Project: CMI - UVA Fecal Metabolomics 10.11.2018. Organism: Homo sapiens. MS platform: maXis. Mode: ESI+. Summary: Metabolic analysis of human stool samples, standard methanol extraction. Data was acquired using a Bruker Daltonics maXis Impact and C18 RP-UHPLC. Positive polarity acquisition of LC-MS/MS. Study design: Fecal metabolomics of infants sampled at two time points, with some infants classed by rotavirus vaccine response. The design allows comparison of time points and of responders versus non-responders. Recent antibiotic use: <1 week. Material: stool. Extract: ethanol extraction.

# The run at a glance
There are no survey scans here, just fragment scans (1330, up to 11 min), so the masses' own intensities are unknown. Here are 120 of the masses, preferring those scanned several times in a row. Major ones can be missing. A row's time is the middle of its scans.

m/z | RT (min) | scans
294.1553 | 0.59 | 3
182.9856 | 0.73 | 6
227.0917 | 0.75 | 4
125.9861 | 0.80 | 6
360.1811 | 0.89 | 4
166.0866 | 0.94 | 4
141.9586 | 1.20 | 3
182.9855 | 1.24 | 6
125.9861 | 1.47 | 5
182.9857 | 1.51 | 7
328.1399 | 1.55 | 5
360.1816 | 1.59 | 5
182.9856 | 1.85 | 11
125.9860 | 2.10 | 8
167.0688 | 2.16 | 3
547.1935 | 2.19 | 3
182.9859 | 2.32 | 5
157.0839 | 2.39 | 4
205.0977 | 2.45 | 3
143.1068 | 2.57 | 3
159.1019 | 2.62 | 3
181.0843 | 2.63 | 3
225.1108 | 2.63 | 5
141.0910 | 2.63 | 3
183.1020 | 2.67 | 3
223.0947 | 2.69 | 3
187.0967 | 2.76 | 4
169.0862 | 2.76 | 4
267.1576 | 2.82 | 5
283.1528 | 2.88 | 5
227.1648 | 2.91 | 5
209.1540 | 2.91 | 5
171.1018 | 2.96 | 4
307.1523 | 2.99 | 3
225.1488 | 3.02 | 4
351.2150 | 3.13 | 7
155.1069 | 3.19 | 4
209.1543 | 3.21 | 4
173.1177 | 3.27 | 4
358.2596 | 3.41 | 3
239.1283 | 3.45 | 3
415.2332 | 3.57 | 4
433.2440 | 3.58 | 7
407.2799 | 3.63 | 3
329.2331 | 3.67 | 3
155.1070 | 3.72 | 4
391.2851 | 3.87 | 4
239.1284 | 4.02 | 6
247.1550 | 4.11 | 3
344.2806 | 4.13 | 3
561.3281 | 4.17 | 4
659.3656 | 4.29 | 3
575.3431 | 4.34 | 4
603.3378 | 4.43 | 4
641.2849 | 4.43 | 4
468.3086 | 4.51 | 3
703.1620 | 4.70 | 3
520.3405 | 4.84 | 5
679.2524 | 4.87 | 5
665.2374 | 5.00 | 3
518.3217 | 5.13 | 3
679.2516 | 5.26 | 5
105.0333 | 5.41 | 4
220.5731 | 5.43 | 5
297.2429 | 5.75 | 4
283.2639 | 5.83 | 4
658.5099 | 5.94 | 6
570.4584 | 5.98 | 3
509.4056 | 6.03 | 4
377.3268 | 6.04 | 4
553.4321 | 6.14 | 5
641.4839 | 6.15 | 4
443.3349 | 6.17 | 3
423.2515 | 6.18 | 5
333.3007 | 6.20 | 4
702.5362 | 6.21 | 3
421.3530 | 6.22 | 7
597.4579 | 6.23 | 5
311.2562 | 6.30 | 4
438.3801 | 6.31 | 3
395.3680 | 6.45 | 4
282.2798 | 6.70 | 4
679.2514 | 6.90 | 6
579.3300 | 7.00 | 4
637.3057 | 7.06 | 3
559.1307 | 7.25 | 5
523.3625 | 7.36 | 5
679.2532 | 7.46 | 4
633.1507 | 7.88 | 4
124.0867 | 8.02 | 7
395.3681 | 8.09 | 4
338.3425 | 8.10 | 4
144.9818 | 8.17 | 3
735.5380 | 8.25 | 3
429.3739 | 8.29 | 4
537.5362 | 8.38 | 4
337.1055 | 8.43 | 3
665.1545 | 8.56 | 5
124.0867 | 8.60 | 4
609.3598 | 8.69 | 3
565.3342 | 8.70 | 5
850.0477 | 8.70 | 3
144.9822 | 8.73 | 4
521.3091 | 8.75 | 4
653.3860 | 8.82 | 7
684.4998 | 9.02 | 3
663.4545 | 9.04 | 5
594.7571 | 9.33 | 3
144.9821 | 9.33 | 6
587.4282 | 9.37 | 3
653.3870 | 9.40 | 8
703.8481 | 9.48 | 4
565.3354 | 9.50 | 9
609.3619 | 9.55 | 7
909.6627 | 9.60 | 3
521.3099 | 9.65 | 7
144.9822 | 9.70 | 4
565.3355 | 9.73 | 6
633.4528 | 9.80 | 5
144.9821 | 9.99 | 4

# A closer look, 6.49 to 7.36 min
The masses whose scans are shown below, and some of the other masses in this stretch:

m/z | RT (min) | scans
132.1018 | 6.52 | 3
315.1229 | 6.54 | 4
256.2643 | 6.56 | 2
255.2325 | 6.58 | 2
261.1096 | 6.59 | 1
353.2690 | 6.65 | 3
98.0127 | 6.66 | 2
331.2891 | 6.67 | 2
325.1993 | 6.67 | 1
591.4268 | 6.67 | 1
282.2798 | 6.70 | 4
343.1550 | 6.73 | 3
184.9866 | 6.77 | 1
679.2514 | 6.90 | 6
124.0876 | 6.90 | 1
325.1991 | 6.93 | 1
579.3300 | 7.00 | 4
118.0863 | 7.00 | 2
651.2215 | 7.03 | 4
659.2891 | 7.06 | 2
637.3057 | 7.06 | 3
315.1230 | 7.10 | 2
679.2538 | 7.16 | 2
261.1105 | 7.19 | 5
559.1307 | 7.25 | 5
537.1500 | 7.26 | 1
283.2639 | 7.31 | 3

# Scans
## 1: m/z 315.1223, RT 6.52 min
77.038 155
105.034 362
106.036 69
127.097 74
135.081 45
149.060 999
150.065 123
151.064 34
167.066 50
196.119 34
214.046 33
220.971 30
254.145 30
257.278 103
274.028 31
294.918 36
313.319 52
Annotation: [M+H]+ of C18H18O5, probably Diethylene glycol dibenzoate, O=C(OCCOCCOC(=O)c1ccccc1)c1ccccc1. This scan alone may not settle the call.
Structure candidates for C18H18O5 [M+H]+, most likely first: Diethylene glycol dibenzoate, O=C(OCCOCCOC(=O)c1ccccc1)c1ccccc1 (87%); something else (13%)
Peak assignments: 77.038 C6H5+ phenyl; 105.034 C7H5O+ benzoyl; 135.081 C9H11O+; 149.060 C9H9O2+

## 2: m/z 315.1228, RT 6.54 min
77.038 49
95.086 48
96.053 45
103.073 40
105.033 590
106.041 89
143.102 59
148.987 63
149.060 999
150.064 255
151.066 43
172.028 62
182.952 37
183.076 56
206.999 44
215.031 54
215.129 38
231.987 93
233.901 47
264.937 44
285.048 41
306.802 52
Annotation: [M+H]+ of C18H18O5, probably Diethylene glycol dibenzoate, O=C(OCCOCCOC(=O)c1ccccc1)c1ccccc1. This scan alone may not settle the call.
Structure candidates for C18H18O5 [M+H]+, most likely first: Diethylene glycol dibenzoate, O=C(OCCOCCOC(=O)c1ccccc1)c1ccccc1 (87%); something else (13%)
Peak assignments: 77.038 C6H5+ phenyl; 95.086 C7H11+; 105.033 C7H5O+ benzoyl; 149.060 C9H9O2+

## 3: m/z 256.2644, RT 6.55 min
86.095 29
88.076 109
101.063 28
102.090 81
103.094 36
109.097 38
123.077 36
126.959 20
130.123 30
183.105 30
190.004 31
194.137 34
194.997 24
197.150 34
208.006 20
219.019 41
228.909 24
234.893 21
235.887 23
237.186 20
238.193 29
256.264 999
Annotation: Likely formula C16H33NO ([M+H]+, ion C16H34NO+).

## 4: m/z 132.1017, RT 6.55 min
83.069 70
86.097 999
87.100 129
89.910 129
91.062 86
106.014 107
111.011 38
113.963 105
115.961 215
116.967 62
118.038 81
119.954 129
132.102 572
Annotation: Likely formula C6H13NO2 ([M+H]+, ion C6H14NO2+). Likely class: Carboxylic acids and derivatives. This scan alone may not settle the call.
Structure candidates for C6H13NO2 [M+H]+, most likely first: Leucine, CC(C)CC(N)C(=O)O (47%); Isoleucine, CCC(C)C(N)C(=O)O (6%); something else (47%)
Peak assignments: 86.097 C5H12N+ loss of CH2O2; 132.102 C6H14NO2+ precursor

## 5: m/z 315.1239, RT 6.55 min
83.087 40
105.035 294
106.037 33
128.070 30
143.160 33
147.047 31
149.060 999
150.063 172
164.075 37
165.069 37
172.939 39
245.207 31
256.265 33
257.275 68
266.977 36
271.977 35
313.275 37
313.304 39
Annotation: [M+H]+ of C18H18O5, probably Diethylene glycol dibenzoate, O=C(OCCOCCOC(=O)c1ccccc1)c1ccccc1. This scan alone may not settle the call.
Structure candidates for C18H18O5 [M+H]+, most likely first: Diethylene glycol dibenzoate, O=C(OCCOCCOC(=O)c1ccccc1)c1ccccc1 (87%); something else (13%)
Peak assignments: 149.060 C9H9O2+

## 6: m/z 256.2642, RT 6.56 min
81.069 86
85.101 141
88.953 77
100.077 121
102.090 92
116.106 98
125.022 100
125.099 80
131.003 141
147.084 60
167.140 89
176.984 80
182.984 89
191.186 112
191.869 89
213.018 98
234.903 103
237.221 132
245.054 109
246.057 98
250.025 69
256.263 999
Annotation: Tentative composition C16H34NO+.

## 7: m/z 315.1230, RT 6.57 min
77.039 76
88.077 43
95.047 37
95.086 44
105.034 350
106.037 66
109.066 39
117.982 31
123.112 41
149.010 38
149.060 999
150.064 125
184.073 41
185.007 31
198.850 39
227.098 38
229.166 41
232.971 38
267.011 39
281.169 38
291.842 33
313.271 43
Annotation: Tentatively Diethylene glycol dibenzoate, O=C(OCCOCCOC(=O)c1ccccc1)c1ccccc1 (C18H18O5, [M+H]+). This scan alone may not settle the call.
Structure candidates for C18H18O5 [M+H]+, most likely first: Diethylene glycol dibenzoate, O=C(OCCOCCOC(=O)c1ccccc1)c1ccccc1 (57%); something else (43%)
Peak assignments: 77.039 C6H5+; 95.086 C7H11+; 105.034 C7H5O+; 149.060 C9H9O2+

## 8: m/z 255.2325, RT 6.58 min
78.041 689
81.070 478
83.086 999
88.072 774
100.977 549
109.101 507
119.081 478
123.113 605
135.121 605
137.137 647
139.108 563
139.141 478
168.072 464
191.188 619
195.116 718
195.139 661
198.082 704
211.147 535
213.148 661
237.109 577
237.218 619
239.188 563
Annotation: Composition C16H31O2+; not identified further. Much of the strong signal is not assigned to this ion.

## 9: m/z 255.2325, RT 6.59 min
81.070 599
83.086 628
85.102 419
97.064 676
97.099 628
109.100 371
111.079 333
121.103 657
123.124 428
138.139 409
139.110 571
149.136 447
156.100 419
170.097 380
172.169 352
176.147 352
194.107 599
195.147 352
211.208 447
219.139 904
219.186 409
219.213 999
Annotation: Composition C16H31O2+; not identified further. Much of the strong signal is not assigned to this ion.

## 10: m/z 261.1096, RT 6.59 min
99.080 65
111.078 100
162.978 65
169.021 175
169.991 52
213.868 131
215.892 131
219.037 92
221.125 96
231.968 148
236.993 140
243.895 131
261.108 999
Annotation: Tentative composition C13H18NaO4+. This scan alone may not settle the call.

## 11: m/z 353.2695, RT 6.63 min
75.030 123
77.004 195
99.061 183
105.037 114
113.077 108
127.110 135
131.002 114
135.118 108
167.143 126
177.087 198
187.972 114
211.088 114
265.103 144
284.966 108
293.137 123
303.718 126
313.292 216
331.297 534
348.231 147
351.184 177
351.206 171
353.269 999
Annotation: Tentative composition C19H38NaO4+. Another ion of the same compound would help confirm this. Much of the strong signal is not assigned to this ion.

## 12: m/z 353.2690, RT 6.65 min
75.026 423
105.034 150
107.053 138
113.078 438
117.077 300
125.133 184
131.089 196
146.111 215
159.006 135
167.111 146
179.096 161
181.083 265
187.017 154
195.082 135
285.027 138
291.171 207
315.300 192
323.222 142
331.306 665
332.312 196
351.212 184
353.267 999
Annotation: Tentative composition C19H38NaO4+. Another ion of the same compound would help confirm this. Much of the strong signal is not assigned to this ion.

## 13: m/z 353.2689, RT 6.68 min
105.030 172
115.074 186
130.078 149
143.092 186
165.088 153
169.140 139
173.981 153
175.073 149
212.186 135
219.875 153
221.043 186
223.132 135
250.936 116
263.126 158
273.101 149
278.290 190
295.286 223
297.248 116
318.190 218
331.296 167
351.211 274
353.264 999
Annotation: Tentative composition C19H38NaO4+. Another ion of the same compound would help confirm this. Much of the strong signal is not assigned to this ion.

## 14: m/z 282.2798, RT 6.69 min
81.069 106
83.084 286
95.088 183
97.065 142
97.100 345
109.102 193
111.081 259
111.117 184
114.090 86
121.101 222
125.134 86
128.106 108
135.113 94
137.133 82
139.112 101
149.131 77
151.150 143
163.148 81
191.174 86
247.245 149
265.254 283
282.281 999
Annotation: Likely the lipid FA 18:1 amide (C18H35NO, [M+H]+).
Peak assignments: 81.069 C6H9+; 83.084 C6H11+; 97.065 C6H9O+; 97.100 C7H13+; 109.102 C8H13+; 111.081 C7H11O+; 111.117 C8H15+; 121.101 C9H13+; 128.106 C7H14NO+; 137.133 C10H17+; 139.112 C9H15O+; 265.254 C18H33O+ loss of NH3; 282.281 C18H36NO+ precursor

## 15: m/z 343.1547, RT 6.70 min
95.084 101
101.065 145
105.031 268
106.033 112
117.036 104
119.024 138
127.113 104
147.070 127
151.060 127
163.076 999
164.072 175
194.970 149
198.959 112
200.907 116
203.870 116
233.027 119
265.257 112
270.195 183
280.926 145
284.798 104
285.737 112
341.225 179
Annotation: [M+H]+ of C20H22O5; a weak lead is Di(propylene glycol) dibenzoate, CC(COCC(C)OC(=O)c1ccccc1)OC(=O)c1ccccc1 or something close to it. Much of the strong signal is not assigned to this ion.

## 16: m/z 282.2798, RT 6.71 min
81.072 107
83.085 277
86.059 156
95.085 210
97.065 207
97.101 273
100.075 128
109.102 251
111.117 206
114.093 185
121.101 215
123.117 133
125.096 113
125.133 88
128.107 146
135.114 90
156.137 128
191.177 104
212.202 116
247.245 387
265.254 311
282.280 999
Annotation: Likely formula C18H35NO ([M+H]+, ion C18H36NO+). Likely class: Fatty Acyls.
Peak assignments: 83.085 C6H11+; 95.085 C7H11+; 97.065 C6H9O+; 97.101 C7H13+; 100.075 C5H10NO+; 109.102 C8H13+; 111.117 C8H15+; 121.101 C9H13+; 123.117 C9H15+; 125.096 C8H13O+; 125.133 C9H17+; 128.107 C7H14NO+; 212.202 C13H26NO+ loss of C5H10; 265.254 C18H33O+ loss of NH3; 282.280 C18H36NO+ precursor

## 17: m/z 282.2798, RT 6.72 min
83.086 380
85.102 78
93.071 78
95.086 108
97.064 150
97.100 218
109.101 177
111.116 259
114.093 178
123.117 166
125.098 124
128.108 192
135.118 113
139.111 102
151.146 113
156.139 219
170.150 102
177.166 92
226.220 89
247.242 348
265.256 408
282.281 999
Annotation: Composition C18H36NO+; not identified further.

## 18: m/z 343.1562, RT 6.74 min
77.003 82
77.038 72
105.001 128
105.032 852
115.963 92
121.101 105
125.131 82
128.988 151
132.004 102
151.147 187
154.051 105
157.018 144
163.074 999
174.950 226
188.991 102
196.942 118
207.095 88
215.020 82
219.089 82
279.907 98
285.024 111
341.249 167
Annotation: Tentative composition C20H23O5+. Much of the strong signal is not assigned to this ion.

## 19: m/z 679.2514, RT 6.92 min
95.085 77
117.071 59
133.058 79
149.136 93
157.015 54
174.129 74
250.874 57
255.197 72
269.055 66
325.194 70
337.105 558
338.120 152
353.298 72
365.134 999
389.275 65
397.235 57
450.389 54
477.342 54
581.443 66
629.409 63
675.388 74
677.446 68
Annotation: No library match. Formula: undetermined. Low-mass fragments fit 117.071 C9H9+, 95.085 C7H11+.

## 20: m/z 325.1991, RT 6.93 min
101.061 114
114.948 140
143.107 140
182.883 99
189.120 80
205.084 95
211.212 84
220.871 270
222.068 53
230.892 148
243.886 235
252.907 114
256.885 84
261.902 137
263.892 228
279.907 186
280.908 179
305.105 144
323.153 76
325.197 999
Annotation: Tentative composition C16H30NaO5+. This scan alone may not settle the call. Much of the strong signal is not assigned to this ion.

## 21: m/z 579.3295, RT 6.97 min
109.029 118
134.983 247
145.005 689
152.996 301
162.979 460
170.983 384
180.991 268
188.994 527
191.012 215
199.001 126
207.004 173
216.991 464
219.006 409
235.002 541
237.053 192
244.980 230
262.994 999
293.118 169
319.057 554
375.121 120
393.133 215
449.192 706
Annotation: Likely formula C28H51O10P ([M+H]+, ion C28H52O10P+). This scan alone may not settle the call.
Structure candidates for C28H51O10P [M+H]+, most likely first: CCCCOC(=O)CC(C(=O)OCCCC)P(=O)(OCCCC)C(CC(=O)OCCCC)C(=O)OCCCC (in silico) (13%); something else (87%)
Peak assignments: 109.029 C6H5O2+; 145.005 C5H6O3P+; 162.979 C4H4O5P+; 170.983 C6H4O4P+; 188.994 C6H6O5P+; 216.991 C7H6O6P+; 219.006 C7H8O6P+; 262.994 C8H8O8P+; 293.118 C19H17O3+; 393.133 C16H26O9P+; 449.192 C20H34O9P+

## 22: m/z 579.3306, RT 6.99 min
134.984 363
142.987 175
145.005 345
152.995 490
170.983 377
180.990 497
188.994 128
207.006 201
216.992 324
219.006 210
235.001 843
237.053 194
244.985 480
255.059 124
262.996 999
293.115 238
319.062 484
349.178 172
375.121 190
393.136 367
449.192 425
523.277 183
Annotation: Tentative composition C28H52O10P+.
Peak assignments: 134.984 C3H4O4P+; 145.005 C5H6O3P+; 152.995 C3H6O5P+; 170.983 C6H4O4P+; 180.990 C4H6O6P+; 188.994 C6H6O5P+; 207.006 C6H8O6P+; 219.006 C7H8O6P+; 244.985 C8H6O7P+; 349.178 C16H30O6P+; 449.192 C20H34O9P+

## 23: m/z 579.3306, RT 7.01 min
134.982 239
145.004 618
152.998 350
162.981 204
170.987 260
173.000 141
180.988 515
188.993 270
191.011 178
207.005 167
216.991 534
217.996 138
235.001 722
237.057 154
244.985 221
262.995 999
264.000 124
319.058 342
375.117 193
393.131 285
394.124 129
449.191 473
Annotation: Tentative composition C28H52O10P+.
Peak assignments: 145.004 C5H6O3P+; 173.000 C6H6O4P+; 191.011 C6H8O5P+; 207.005 C6H8O6P+; 216.991 C7H6O6P+; 235.001 C7H8O7P+; 244.985 C8H6O7P+; 262.995 C8H8O8P+; 393.131 C16H26O9P+; 449.191 C20H34O9P+

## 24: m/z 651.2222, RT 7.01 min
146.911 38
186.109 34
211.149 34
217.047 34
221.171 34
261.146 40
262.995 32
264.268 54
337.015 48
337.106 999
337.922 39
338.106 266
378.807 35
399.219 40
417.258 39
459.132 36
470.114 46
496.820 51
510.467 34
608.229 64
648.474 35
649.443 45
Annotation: Composition C36H36NaO10+; not identified further. This scan alone may not settle the call.
Peak assignments: 261.146 C14H22NaO3+; 399.219 C24H31O5+

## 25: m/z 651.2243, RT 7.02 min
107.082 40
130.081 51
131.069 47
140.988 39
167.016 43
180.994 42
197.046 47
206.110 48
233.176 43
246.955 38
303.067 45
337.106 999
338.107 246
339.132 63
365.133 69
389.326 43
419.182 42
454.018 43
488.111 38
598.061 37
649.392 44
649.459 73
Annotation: Composition C36H36NaO10+; not identified further. This scan alone may not settle the call.
Peak assignments: 131.069 C6H11O3+; 233.176 C12H25O4+

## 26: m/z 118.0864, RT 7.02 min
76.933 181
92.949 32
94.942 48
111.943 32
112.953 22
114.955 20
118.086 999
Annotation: Tentative composition C5H12NO2+. This scan alone may not settle the call.

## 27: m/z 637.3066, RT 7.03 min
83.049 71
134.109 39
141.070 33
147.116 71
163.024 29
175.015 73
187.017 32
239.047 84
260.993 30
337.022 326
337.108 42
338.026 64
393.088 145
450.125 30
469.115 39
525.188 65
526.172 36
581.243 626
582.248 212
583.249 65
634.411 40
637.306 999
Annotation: Tentative composition C33H51O8P2+.
Peak assignments: 83.049 C5H7O+; 141.070 C11H9+; 175.015 C6H8O4P+; 239.047 C11H12O4P+; 337.108 C20H17O5+; 393.088 C15H23O8P2+; 469.115 C21H27O8P2+; 581.243 C29H43O8P2+ loss of C4H8; 637.306 C33H51O8P2+ precursor

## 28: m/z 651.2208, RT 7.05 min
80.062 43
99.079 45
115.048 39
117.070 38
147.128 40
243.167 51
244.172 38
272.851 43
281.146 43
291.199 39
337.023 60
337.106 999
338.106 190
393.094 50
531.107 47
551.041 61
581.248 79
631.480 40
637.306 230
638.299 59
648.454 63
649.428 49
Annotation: Tentative composition C36H36NaO10+.
Peak assignments: 99.079 C6H11O+

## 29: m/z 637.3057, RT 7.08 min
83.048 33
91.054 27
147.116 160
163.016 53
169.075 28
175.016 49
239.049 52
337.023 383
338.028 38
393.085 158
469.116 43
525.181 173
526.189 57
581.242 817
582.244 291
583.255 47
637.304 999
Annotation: Tentative composition C33H51O8P2+.
Peak assignments: 147.116 C11H15+; 163.016 C5H8O4P+; 175.016 C6H8O4P+; 337.023 C11H15O8P2+; 393.085 C15H23O8P2+; 469.116 C21H27O8P2+; 525.181 C25H35O8P2+; 581.242 C29H43O8P2+ loss of C4H8; 583.255 C29H45O8P2+ loss of C4H6; 637.304 C33H51O8P2+ precursor

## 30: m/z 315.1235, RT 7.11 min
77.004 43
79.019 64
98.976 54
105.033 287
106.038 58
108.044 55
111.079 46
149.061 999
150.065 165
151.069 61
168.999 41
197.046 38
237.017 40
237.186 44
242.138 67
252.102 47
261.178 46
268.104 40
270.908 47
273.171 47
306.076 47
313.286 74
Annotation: Tentatively Diethylene glycol dibenzoate, O=C(OCCOCCOC(=O)c1ccccc1)c1ccccc1 (C18H18O5, [M+H]+). Likely class: Benzene and substituted derivatives. This scan alone may not settle the call.
Structure candidates for C18H18O5 [M+H]+, most likely first: Diethylene glycol dibenzoate, O=C(OCCOCCOC(=O)c1ccccc1)c1ccccc1 (68%); something else (32%)
Peak assignments: 79.019 C5H3O+; 105.033 C7H5O+; 149.061 C9H9O2+

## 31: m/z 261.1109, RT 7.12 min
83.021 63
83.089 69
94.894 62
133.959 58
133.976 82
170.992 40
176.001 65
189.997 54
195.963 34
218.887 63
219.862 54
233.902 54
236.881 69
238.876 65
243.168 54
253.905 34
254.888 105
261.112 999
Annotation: Tentative composition C13H18NaO4+. This scan alone may not settle the call.

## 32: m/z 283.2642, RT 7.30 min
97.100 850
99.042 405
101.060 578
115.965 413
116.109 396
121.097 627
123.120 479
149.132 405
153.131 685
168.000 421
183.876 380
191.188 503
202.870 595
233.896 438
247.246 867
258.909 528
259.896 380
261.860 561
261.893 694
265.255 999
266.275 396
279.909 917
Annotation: Composition C18H35O2+; not identified further. Much of the strong signal is not assigned to this ion.

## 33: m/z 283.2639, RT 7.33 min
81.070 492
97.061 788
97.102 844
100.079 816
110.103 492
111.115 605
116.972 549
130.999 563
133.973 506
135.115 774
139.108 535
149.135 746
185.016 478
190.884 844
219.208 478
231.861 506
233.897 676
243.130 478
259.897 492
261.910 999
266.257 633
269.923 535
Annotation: Tentative composition C18H35O2+. Much of the strong signal is not assigned to this ion.

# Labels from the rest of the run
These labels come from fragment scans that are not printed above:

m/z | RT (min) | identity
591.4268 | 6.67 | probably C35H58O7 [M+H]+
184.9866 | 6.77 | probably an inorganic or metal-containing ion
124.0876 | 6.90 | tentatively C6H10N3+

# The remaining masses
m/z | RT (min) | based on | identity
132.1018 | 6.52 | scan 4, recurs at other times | probably C6H13NO2 [M+H]+ (perhaps background, or a peak's tail)
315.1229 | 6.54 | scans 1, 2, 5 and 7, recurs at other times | likely Diethylene glycol dibenzoate, C18H18O5 [M+H]+, usually a lab contaminant (perhaps background, or a peak's tail)
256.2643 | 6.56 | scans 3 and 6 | probably C16H33NO [M+H]+
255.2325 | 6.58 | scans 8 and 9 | probably C16H31O2+ (the spectrum may be mixed)
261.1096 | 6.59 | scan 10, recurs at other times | tentatively C13H18NaO4+ (perhaps background, or a peak's tail)
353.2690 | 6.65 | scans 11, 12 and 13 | tentatively C19H38NaO4+ (the spectrum may be mixed)
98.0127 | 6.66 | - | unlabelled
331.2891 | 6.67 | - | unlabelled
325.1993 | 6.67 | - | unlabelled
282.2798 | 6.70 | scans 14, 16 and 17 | likely FA 18:1 amide, C18H35NO [M+H]+, usually a lab contaminant
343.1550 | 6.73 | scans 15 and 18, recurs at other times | tentatively Di(propylene glycol) dibenzoate or an isomer, C20H22O5 [M+H]+ (the spectrum may be mixed), usually a lab contaminant (perhaps background, or a peak's tail)
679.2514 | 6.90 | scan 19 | unlabelled
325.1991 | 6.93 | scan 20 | tentatively C16H30NaO5+ (the spectrum may be mixed)
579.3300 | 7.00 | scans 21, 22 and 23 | probably C28H51O10P [M+H]+
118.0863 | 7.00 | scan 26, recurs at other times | tentatively C5H12NO2+ (perhaps background, or a peak's tail)
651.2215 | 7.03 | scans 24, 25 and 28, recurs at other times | probably C36H36NaO10+ (perhaps background, or a peak's tail)
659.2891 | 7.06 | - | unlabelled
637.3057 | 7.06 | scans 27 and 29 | tentatively C33H51O8P2+
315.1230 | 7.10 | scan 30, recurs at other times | tentatively Diethylene glycol dibenzoate, C18H18O5 [M+H]+, usually a lab contaminant (perhaps background, or a peak's tail)
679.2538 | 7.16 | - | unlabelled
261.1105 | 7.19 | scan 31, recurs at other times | tentatively C13H18NaO4+ (perhaps background, or a peak's tail)
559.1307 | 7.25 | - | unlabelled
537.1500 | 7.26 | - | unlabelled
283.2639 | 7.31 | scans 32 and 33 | probably C18H35O2+ (the spectrum may be mixed)